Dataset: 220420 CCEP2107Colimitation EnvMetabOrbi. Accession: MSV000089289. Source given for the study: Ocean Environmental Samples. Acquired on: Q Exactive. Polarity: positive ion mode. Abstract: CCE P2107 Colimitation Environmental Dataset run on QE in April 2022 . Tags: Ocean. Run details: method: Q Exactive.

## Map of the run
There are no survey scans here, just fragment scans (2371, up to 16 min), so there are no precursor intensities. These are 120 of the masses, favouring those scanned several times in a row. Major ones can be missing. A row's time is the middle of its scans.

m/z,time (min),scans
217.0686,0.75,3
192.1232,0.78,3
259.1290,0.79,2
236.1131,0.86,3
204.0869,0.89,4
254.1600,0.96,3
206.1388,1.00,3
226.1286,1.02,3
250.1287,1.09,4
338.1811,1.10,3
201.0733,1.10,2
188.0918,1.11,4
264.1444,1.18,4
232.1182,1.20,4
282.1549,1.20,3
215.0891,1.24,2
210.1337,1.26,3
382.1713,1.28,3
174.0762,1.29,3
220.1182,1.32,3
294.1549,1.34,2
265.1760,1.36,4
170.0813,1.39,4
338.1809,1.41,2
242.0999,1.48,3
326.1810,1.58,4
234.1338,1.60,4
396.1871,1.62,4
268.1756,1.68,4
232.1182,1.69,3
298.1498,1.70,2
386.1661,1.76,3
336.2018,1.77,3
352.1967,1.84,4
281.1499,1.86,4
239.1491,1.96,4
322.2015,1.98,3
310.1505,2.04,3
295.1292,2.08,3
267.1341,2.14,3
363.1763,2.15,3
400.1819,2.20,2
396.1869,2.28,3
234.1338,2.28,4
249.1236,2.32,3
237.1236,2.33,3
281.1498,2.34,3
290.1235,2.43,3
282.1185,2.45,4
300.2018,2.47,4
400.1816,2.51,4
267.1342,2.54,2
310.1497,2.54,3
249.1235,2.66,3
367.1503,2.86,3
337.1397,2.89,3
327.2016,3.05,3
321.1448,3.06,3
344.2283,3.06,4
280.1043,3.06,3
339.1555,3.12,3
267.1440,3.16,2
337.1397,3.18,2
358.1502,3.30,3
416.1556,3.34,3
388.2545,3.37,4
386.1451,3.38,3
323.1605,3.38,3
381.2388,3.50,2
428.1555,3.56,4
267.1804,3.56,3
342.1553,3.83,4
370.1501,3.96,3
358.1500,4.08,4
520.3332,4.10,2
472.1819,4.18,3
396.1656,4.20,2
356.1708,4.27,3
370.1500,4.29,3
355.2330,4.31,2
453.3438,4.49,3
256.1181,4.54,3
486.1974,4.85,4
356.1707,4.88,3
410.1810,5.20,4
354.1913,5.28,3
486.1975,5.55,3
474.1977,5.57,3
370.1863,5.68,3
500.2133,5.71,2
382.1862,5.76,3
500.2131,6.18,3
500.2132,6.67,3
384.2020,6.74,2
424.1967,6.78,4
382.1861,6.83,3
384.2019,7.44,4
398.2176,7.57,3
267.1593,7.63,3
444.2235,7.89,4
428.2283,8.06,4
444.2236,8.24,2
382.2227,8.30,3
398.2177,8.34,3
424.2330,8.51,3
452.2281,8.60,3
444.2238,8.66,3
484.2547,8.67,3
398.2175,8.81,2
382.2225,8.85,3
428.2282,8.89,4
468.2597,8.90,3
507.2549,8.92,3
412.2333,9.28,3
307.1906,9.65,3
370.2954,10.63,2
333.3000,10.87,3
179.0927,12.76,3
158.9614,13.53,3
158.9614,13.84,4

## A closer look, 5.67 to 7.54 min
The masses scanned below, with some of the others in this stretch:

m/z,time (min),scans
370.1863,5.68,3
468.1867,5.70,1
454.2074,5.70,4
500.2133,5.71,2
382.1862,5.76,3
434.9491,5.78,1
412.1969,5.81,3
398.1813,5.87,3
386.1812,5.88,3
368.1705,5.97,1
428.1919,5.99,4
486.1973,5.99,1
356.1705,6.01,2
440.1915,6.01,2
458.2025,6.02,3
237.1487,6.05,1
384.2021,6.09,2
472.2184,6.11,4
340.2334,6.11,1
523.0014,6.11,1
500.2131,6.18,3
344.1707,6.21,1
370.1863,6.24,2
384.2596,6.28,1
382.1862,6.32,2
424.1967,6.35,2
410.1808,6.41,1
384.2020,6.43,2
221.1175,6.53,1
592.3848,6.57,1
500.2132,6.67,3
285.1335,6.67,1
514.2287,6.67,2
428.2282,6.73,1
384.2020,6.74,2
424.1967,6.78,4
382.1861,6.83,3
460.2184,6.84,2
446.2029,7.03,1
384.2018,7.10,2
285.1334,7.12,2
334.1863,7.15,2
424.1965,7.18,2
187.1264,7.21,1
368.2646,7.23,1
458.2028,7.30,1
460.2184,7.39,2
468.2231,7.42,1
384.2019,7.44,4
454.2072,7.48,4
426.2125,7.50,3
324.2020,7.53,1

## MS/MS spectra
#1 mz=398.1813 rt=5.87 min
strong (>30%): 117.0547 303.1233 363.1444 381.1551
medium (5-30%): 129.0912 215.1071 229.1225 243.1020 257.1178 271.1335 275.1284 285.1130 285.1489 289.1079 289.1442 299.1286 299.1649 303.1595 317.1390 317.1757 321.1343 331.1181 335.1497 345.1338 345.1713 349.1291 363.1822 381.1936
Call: Ion C19H28NO8+, likely [M+NH4]+ of C19H24O8; structure open.
Peak formulas, by exact mass:
117.0547 C5H9O3+
129.0912 C7H13O2+
215.1071 C14H15O2+
229.1225 C15H17O2+
257.1178 C16H17O3+
271.1335 C17H19O3+
275.1284 C16H19O4+
285.1130 C17H17O4+
285.1489 C18H21O3+
289.1079 C16H17O5+
289.1442 C17H21O4+
299.1286 C18H19O4+
303.1233 C17H19O5+
303.1595 C18H23O4+ (CH5NO4 lost)
317.1390 C18H21O5+
321.1343 C17H21O6+ (C2H7NO2 lost)
331.1181 C18H19O6+
335.1497 C18H23O6+ (CH5NO2 lost)
345.1338 C19H21O6+ (2 H2O + NH3 lost)
349.1291 C18H21O7+
363.1444 C19H23O7+ (H2O + NH3 lost)
381.1551 C19H25O8+ (NH3 lost)

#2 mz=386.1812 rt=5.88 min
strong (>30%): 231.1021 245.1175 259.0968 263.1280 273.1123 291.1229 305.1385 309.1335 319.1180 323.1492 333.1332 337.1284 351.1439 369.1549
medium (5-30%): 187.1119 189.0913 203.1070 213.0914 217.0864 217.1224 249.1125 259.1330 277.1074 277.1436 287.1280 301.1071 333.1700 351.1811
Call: Ion C18H28NO8+, likely [M+NH4]+ of C18H24O8; structure open.
Peak formulas, by exact mass:
187.1119 C13H15O+
189.0913 C12H13O2+
203.1070 C13H15O2+
217.1224 C14H17O2+
245.1175 C15H17O3+
249.1125 C14H17O4+
259.0968 C15H15O4+
259.1330 C16H19O3+
263.1280 C15H19O4+
273.1123 C16H17O4+
277.1074 C15H17O5+
277.1436 C16H21O4+
287.1280 C17H19O4+
291.1229 C16H19O5+
301.1071 C17H17O5+
305.1385 C17H21O5+
309.1335 C16H21O6+ (C2H7NO2 lost)
319.1180 C17H19O6+
323.1492 C17H23O6+ (CH5NO2 lost)
333.1332 C18H21O6+ (2 H2O + NH3 lost)
337.1284 C17H21O7+
351.1439 C18H23O7+ (H2O + NH3 lost)
369.1549 C18H25O8+ (NH3 lost)

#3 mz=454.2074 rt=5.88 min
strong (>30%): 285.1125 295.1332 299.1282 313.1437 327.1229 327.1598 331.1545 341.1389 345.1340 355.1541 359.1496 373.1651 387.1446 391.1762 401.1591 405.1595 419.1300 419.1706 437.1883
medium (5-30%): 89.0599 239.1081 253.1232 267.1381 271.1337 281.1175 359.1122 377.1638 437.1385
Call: Ion C22H32NO9+, likely [M+NH4]+ of C22H28O9; structure open.
Peak formulas, by exact mass:
89.0599 C4H9O2+
271.1337 C17H19O3+
295.1332 C19H19O3+
313.1437 C19H21O4+
327.1229 C19H19O5+
327.1598 C20H23O4+
331.1545 C19H23O5+
341.1389 C20H21O5+
345.1340 C19H21O6+
355.1541 C21H23O5+
359.1122 C19H19O7+
359.1496 C20H23O6+
373.1651 C21H25O6+
387.1446 C21H23O7+
391.1762 C21H27O7+ (CH5NO2 lost)
401.1591 C22H25O7+ (2 H2O + NH3 lost)
419.1706 C22H27O8+ (H2O + NH3 lost)

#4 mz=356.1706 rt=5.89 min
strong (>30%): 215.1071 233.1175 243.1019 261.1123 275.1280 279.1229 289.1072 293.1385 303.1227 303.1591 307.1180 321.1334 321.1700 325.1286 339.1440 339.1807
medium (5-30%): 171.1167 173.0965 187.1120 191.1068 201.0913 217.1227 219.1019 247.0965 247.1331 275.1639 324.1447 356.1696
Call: Composition C17H26NO7+; not identified further.
Peak formulas, by exact mass:
171.1167 C13H15+
173.0965 C12H13O+
187.1120 C13H15O+
191.1068 C12H15O2+
215.1071 C14H15O2+
217.1227 C14H17O2+
219.1019 C13H15O3+
233.1175 C14H17O3+
243.1019 C15H15O3+
247.0965 C14H15O4+
247.1331 C15H19O3+
261.1123 C15H17O4+
275.1280 C16H19O4+
279.1229 C15H19O5+ (C2H7NO2 lost)
289.1072 C16H17O5+
293.1385 C16H21O5+ (CH5NO2 lost)
303.1227 C17H19O5+ (2 H2O + NH3 lost)
307.1180 C16H19O6+
321.1334 C17H21O6+ (H2O + NH3 lost)
324.1447 C16H22NO6+ (CH4O lost)
325.1286 C16H21O7+ (CH5N lost)
339.1440 C17H23O7+ (NH3 lost)
356.1696 C17H26NO7+ precursor

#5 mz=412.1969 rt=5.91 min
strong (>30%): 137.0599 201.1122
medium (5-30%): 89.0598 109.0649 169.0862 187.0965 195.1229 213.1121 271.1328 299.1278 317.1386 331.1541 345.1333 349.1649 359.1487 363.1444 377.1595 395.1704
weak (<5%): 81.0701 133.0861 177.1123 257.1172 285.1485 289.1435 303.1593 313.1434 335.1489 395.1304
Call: Ion C20H30NO8+, likely [M+NH4]+ of C20H26O8; structure open.
Peak formulas, by exact mass:
81.0701 C6H9+
89.0598 C4H9O2+
109.0649 C7H9O+
133.0861 C6H13O3+
137.0599 C8H9O2+
169.0862 C9H13O3+
187.0965 C9H15O4+
195.1229 C8H19O5+
201.1122 C10H17O4+
213.1121 C11H17O4+
271.1328 C17H19O3+
299.1278 C18H19O4+
313.1434 C19H21O4+
317.1386 C18H21O5+
331.1541 C19H23O5+
335.1489 C18H23O6+ (C2H7NO2 lost)
345.1333 C19H21O6+
349.1649 C19H25O6+ (CH5NO2 lost)
359.1487 C20H23O6+ (2 H2O + NH3 lost)
363.1444 C19H23O7+
377.1595 C20H25O7+ (H2O + NH3 lost)
395.1704 C20H27O8+ (NH3 lost)

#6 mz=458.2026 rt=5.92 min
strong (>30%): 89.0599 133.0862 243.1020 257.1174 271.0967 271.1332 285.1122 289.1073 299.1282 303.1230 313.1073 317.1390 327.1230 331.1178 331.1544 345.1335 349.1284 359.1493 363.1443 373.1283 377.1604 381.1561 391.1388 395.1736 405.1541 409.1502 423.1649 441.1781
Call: Ion C21H32NO10+, likely [M+NH4]+ of C21H28O10; structure open.
Peak formulas, by exact mass:
89.0599 C4H9O2+
133.0862 C6H13O3+
243.1020 C15H15O3+
299.1282 C18H19O4+
313.1073 C18H17O5+
317.1390 C18H21O5+
327.1230 C19H19O5+
331.1178 C18H19O6+
331.1544 C19H23O5+
345.1335 C19H21O6+
349.1284 C18H21O7+
359.1493 C20H23O6+
363.1443 C19H23O7+
373.1283 C20H21O7+
377.1604 C20H25O7+
391.1388 C20H23O8+
405.1541 C21H25O8+ (2 H2O + NH3 lost)
409.1502 C20H25O9+
423.1649 C21H27O9+ (H2O + NH3 lost)

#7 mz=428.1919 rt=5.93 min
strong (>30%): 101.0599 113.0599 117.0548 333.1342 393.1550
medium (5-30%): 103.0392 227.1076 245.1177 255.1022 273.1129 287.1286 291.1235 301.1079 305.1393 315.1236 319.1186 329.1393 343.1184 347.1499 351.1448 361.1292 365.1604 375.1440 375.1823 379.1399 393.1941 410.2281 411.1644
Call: Ion C20H30NO9+, likely [M+NH4]+ of C20H26O9; structure open.
Peak formulas, by exact mass:
101.0599 C5H9O2+
103.0392 C4H7O3+
113.0599 C6H9O2+
117.0548 C5H9O3+
227.1076 C15H15O2+
245.1177 C15H17O3+
287.1286 C17H19O4+
291.1235 C16H19O5+
301.1079 C17H17O5+
305.1393 C17H21O5+
315.1236 C18H19O5+
319.1186 C17H19O6+
329.1393 C19H21O5+
333.1342 C18H21O6+
343.1184 C19H19O6+
347.1499 C19H23O6+
351.1448 C18H23O7+ (C2H7NO2 lost)
361.1292 C19H21O7+
365.1604 C19H25O7+ (CH5NO2 lost)
375.1440 C20H23O7+ (2 H2O + NH3 lost)
379.1399 C19H23O8+
393.1550 C20H25O8+ (H2O + NH3 lost)
411.1644 C20H27O9+ (NH3 lost)

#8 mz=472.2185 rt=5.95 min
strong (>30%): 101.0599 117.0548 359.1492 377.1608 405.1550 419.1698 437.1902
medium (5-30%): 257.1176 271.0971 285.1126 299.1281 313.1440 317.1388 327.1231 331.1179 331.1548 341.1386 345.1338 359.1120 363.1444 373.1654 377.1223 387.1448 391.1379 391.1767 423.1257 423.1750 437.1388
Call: Ion C22H34NO10+, likely [M+NH4]+ of C22H30O10; structure open.
Peak formulas, by exact mass:
101.0599 C5H9O2+
117.0548 C5H9O3+
257.1176 C16H17O3+
313.1440 C19H21O4+
327.1231 C19H19O5+
331.1548 C19H23O5+
341.1386 C20H21O5+
345.1338 C19H21O6+
359.1120 C19H19O7+
359.1492 C20H23O6+
363.1444 C19H23O7+
373.1654 C21H25O6+
377.1223 C19H21O8+
377.1608 C20H25O7+
387.1448 C21H23O7+
405.1550 C21H25O8+
419.1698 C22H27O8+ (2 H2O + NH3 lost)

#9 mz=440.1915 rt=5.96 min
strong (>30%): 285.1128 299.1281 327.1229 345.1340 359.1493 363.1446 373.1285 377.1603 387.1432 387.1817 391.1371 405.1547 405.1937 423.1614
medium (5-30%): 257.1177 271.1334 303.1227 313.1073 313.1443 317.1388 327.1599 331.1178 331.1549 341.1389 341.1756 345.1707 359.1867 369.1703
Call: Ion C21H30NO9+, likely [M+NH4]+ of C21H26O9; structure open.
Peak formulas, by exact mass:
257.1177 C16H17O3+
271.1334 C17H19O3+
299.1281 C18H19O4+
303.1227 C17H19O5+
313.1073 C18H17O5+
313.1443 C19H21O4+
317.1388 C18H21O5+
327.1229 C19H19O5+
327.1599 C20H23O4+
331.1178 C18H19O6+
331.1549 C19H23O5+
341.1389 C20H21O5+
345.1340 C19H21O6+
345.1707 C20H25O5+ (CH5NO4 lost)
359.1493 C20H23O6+
363.1446 C19H23O7+ (C2H7NO2 lost)
373.1285 C20H21O7+
377.1603 C20H25O7+ (CH5NO2 lost)
387.1432 C21H23O7+ (2 H2O + NH3 lost)
405.1547 C21H25O8+ (H2O + NH3 lost)

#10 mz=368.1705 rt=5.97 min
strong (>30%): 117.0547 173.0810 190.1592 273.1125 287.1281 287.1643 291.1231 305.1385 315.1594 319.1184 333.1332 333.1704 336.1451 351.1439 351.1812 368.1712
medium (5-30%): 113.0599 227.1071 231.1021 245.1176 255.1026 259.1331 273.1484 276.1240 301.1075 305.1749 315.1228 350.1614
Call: Composition C18H26NO7+; not identified further.
Peak formulas, by exact mass:
113.0599 C6H9O2+
117.0547 C5H9O3+
173.0810 C8H13O4+
190.1592 C13H20N+
227.1071 C15H15O2+
231.1021 C14H15O3+
245.1176 C15H17O3+
255.1026 C16H15O3+
259.1331 C16H19O3+
273.1125 C16H17O4+
273.1484 C17H21O3+ (CH5NO4 lost)
276.1240 C15H18NO4+ (C3H8O3 lost)
287.1281 C17H19O4+
291.1231 C16H19O5+ (C2H7NO2 lost)
301.1075 C17H17O5+
305.1385 C17H21O5+ (CH5NO2 lost)
315.1228 C18H19O5+ (2 H2O + NH3 lost)
319.1184 C17H19O6+
333.1332 C18H21O6+ (H2O + NH3 lost)
336.1451 C17H22NO6+ (CH4O lost)
351.1439 C18H23O7+ (NH3 lost)
368.1712 C18H26NO7+ precursor

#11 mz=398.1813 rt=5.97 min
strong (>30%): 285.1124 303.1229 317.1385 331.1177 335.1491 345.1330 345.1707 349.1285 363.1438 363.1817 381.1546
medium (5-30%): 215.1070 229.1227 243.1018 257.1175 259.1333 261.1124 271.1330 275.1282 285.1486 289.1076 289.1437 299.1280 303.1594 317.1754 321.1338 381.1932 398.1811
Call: Ion C19H28NO8+, likely [M+NH4]+ of C19H24O8; structure open.
Peak formulas, by exact mass:
215.1070 C14H15O2+
229.1227 C15H17O2+
257.1175 C16H17O3+
259.1333 C16H19O3+
261.1124 C15H17O4+
271.1330 C17H19O3+
275.1282 C16H19O4+
285.1124 C17H17O4+
285.1486 C18H21O3+
289.1076 C16H17O5+
289.1437 C17H21O4+
299.1280 C18H19O4+
303.1229 C17H19O5+
303.1594 C18H23O4+ (CH5NO4 lost)
317.1385 C18H21O5+
321.1338 C17H21O6+ (C2H7NO2 lost)
331.1177 C18H19O6+
335.1491 C18H23O6+ (CH5NO2 lost)
345.1330 C19H21O6+ (2 H2O + NH3 lost)
349.1285 C18H21O7+
363.1438 C19H23O7+ (H2O + NH3 lost)
381.1546 C19H25O8+ (NH3 lost)
398.1811 C19H28NO8+ precursor

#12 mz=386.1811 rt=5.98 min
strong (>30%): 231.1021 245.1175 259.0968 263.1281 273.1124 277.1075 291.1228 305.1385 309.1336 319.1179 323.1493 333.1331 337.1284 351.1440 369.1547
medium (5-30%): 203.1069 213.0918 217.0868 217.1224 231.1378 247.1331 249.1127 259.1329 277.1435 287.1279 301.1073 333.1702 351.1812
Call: Ion C18H28NO8+, likely [M+NH4]+ of C18H24O8; structure open.
Peak formulas, by exact mass:
203.1069 C13H15O2+
217.1224 C14H17O2+
231.1378 C15H19O2+
245.1175 C15H17O3+
247.1331 C15H19O3+
249.1127 C14H17O4+
259.0968 C15H15O4+
259.1329 C16H19O3+
263.1281 C15H19O4+
273.1124 C16H17O4+
277.1075 C15H17O5+
277.1435 C16H21O4+
287.1279 C17H19O4+
291.1228 C16H19O5+
301.1073 C17H17O5+
305.1385 C17H21O5+
309.1336 C16H21O6+ (C2H7NO2 lost)
319.1179 C17H19O6+
323.1493 C17H23O6+ (CH5NO2 lost)
333.1331 C18H21O6+ (2 H2O + NH3 lost)
337.1284 C17H21O7+
351.1440 C18H23O7+ (H2O + NH3 lost)
369.1547 C18H25O8+ (NH3 lost)

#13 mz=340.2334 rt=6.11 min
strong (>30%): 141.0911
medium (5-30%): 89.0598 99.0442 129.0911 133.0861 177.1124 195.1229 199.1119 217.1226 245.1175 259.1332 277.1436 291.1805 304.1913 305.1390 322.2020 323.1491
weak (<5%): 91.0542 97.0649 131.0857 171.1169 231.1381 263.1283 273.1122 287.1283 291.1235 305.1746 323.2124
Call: Ion C15H34NO7+, likely [M+NH4]+ of C15H30O7; structure open.
Peak formulas, by exact mass:
89.0598 C4H9O2+
97.0649 C6H9O+
99.0442 C5H7O2+
129.0911 C7H13O2+
133.0861 C6H13O3+
141.0911 C8H13O2+
177.1124 C8H17O4+
195.1229 C8H19O5+
291.1805 C14H27O6+

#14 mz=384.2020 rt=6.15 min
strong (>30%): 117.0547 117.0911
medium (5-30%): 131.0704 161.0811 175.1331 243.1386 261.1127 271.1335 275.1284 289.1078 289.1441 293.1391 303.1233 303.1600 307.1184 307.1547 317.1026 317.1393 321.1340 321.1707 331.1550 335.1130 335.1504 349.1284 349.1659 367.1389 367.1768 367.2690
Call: Ion C19H30NO7+, likely [M+NH4]+ of C19H26O7; structure open.
Peak formulas, by exact mass:
117.0547 C5H9O3+
117.0911 C6H13O2+
131.0704 C6H11O3+
161.0811 C7H13O4+
175.1331 C9H19O3+
243.1386 C16H19O2+
271.1335 C17H19O3+
275.1284 C16H19O4+
289.1078 C16H17O5+
289.1441 C17H21O4+
293.1391 C16H21O5+ (C3H9NO2 lost)
303.1233 C17H19O5+
303.1600 C18H23O4+
307.1184 C16H19O6+
307.1547 C17H23O5+ (C2H7NO2 lost)
317.1393 C18H21O5+
321.1340 C17H21O6+
321.1707 C18H25O5+ (CH5NO2 lost)
331.1550 C19H23O5+ (2 H2O + NH3 lost)
349.1659 C19H25O6+ (H2O + NH3 lost)

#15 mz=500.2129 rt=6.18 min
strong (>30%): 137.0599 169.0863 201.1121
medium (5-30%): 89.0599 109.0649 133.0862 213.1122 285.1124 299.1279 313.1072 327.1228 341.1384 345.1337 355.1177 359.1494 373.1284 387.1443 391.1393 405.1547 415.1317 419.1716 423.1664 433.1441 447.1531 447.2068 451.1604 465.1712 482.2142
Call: Ion C23H34NO11+, likely [M+NH4]+ of C23H30O11; structure open.
Peak formulas, by exact mass:
89.0599 C4H9O2+
109.0649 C7H9O+
133.0862 C6H13O3+
137.0599 C8H9O2+
169.0863 C9H13O3+
201.1121 C10H17O4+
213.1122 C11H17O4+
341.1384 C20H21O5+
355.1177 C20H19O6+
359.1494 C20H23O6+
373.1284 C20H21O7+
387.1443 C21H23O7+
391.1393 C20H23O8+
405.1547 C21H25O8+
419.1716 C22H27O8+
423.1664 C21H27O9+ (C2H7NO2 lost)
451.1604 C22H27O10+

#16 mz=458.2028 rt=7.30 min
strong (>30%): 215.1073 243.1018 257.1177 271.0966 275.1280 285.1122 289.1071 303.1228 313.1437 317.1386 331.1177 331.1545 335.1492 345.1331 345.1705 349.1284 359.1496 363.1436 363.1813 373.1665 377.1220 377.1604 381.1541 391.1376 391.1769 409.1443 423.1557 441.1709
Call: Ion C21H32NO10+, likely [M+NH4]+ of C21H28O10; structure open.
Peak formulas, by exact mass:
215.1073 C14H15O2+
243.1018 C15H15O3+
275.1280 C16H19O4+
313.1437 C19H21O4+
317.1386 C18H21O5+
331.1177 C18H19O6+
331.1545 C19H23O5+
335.1492 C18H23O6+
345.1331 C19H21O6+
345.1705 C20H25O5+
349.1284 C18H21O7+
359.1496 C20H23O6+
363.1436 C19H23O7+
363.1813 C20H27O6+ (CH5NO4 lost)
377.1604 C20H25O7+
381.1541 C19H25O8+ (C2H7NO2 lost)

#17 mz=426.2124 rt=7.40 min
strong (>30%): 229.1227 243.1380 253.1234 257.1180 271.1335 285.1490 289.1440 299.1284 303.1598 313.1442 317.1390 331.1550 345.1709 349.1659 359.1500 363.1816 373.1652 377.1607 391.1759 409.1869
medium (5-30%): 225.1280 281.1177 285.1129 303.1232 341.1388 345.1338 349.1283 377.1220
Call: Ion C21H32NO8+, likely [M+NH4]+ of C21H28O8; structure open.
Peak formulas, by exact mass:
225.1280 C16H17O+
229.1227 C15H17O2+
243.1380 C16H19O2+
281.1177 C18H17O3+
285.1490 C18H21O3+
289.1440 C17H21O4+
299.1284 C18H19O4+
303.1598 C18H23O4+
313.1442 C19H21O4+
317.1390 C18H21O5+
331.1550 C19H23O5+
341.1388 C20H21O5+
345.1338 C19H21O6+
345.1709 C20H25O5+
349.1283 C18H21O7+
349.1659 C19H25O6+ (C2H7NO2 lost)
359.1500 C20H23O6+
363.1816 C20H27O6+ (CH5NO2 lost)
373.1652 C21H25O6+ (2 H2O + NH3 lost)
377.1607 C20H25O7+
391.1759 C21H27O7+ (H2O + NH3 lost)
409.1869 C21H29O8+ (NH3 lost)

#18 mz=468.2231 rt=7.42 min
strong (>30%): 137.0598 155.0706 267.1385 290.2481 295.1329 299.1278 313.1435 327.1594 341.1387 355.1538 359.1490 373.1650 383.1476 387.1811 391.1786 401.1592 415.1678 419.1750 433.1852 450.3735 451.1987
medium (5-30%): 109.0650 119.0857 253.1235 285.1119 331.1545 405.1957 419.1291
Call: Composition C23H34NO9+; not identified further.
Peak formulas, by exact mass:
109.0650 C7H9O+
119.0857 C9H11+
137.0598 C8H9O2+
155.0706 C8H11O3+
253.1235 C17H17O2+
290.2481 C19H32NO+
327.1594 C20H23O4+
331.1545 C19H23O5+
341.1387 C20H21O5+
355.1538 C21H23O5+
359.1490 C20H23O6+
373.1650 C21H25O6+
387.1811 C22H27O6+
401.1592 C22H25O7+
433.1852 C23H29O8+ (H2O + NH3 lost)

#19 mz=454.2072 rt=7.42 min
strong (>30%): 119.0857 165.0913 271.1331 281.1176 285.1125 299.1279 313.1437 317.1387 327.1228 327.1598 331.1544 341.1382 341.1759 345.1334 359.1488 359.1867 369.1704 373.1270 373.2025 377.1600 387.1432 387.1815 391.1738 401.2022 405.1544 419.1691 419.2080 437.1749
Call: Ion C22H32NO9+, likely [M+NH4]+ of C22H28O9; structure open.
Peak formulas, by exact mass:
119.0857 C9H11+
165.0913 C10H13O2+
271.1331 C17H19O3+
313.1437 C19H21O4+
317.1387 C18H21O5+
327.1228 C19H19O5+
327.1598 C20H23O4+
331.1544 C19H23O5+
341.1382 C20H21O5+
341.1759 C21H25O4+
345.1334 C19H21O6+
359.1488 C20H23O6+
359.1867 C21H27O5+ (CH5NO4 lost)
377.1600 C20H25O7+ (C2H7NO2 lost)
387.1432 C21H23O7+
405.1544 C21H25O8+

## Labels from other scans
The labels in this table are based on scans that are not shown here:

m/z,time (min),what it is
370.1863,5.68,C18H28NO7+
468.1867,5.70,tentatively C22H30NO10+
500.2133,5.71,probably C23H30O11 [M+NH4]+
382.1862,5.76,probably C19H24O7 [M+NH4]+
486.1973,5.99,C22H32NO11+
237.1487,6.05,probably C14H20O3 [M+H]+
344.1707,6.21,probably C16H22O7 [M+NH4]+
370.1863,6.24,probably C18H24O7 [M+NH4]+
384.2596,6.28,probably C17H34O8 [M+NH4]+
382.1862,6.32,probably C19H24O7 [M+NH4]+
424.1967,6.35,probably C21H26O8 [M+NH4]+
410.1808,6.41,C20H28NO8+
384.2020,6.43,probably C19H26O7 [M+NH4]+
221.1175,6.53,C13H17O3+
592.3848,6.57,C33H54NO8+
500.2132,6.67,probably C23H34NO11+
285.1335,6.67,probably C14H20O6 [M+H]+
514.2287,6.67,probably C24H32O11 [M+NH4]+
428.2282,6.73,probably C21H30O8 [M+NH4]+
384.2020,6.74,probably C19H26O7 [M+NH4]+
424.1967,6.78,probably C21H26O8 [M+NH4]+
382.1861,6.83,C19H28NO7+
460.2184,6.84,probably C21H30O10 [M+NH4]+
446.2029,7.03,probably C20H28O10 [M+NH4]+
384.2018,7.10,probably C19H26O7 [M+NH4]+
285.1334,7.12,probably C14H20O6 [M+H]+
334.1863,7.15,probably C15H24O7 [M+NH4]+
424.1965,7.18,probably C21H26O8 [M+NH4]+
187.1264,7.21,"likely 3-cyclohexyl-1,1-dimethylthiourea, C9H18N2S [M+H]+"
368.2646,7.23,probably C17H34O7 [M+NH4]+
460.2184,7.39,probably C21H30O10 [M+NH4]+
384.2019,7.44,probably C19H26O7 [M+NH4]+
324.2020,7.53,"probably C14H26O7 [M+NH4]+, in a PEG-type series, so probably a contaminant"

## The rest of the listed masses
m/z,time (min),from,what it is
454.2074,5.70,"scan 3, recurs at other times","probably C22H28O9 [M+NH4]+ (perhaps background, or a peak's tail)"
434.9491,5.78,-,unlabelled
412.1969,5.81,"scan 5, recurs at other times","probably C20H26O8 [M+NH4]+ (perhaps background, or a peak's tail)"
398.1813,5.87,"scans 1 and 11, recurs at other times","probably C19H24O8 [M+NH4]+ (perhaps background, or a peak's tail)"
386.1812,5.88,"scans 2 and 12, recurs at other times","probably C18H24O8 [M+NH4]+ (perhaps background, or a peak's tail)"
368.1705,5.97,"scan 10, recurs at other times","C18H26NO7+ (perhaps background, or a peak's tail)"
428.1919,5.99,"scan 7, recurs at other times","probably C20H26O9 [M+NH4]+ (perhaps background, or a peak's tail)"
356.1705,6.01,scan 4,C17H26NO7+
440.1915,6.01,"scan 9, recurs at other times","probably C21H26O9 [M+NH4]+ (perhaps background, or a peak's tail)"
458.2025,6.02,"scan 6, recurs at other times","probably C21H28O10 [M+NH4]+ (perhaps background, or a peak's tail)"
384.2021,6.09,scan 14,probably C19H26O7 [M+NH4]+
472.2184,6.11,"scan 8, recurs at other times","probably C22H30O10 [M+NH4]+ (perhaps background, or a peak's tail)"
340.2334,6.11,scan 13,probably C15H30O7 [M+NH4]+
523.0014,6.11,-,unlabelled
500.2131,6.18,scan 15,probably C23H30O11 [M+NH4]+
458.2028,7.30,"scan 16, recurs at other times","probably C21H28O10 [M+NH4]+ (perhaps background, or a peak's tail)"
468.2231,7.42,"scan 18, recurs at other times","C23H34NO9+ (perhaps background, or a peak's tail)"
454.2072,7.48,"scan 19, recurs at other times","probably C22H28O9 [M+NH4]+ (perhaps background, or a peak's tail)"
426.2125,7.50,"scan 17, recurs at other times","probably C21H28O8 [M+NH4]+ (perhaps background, or a peak's tail)"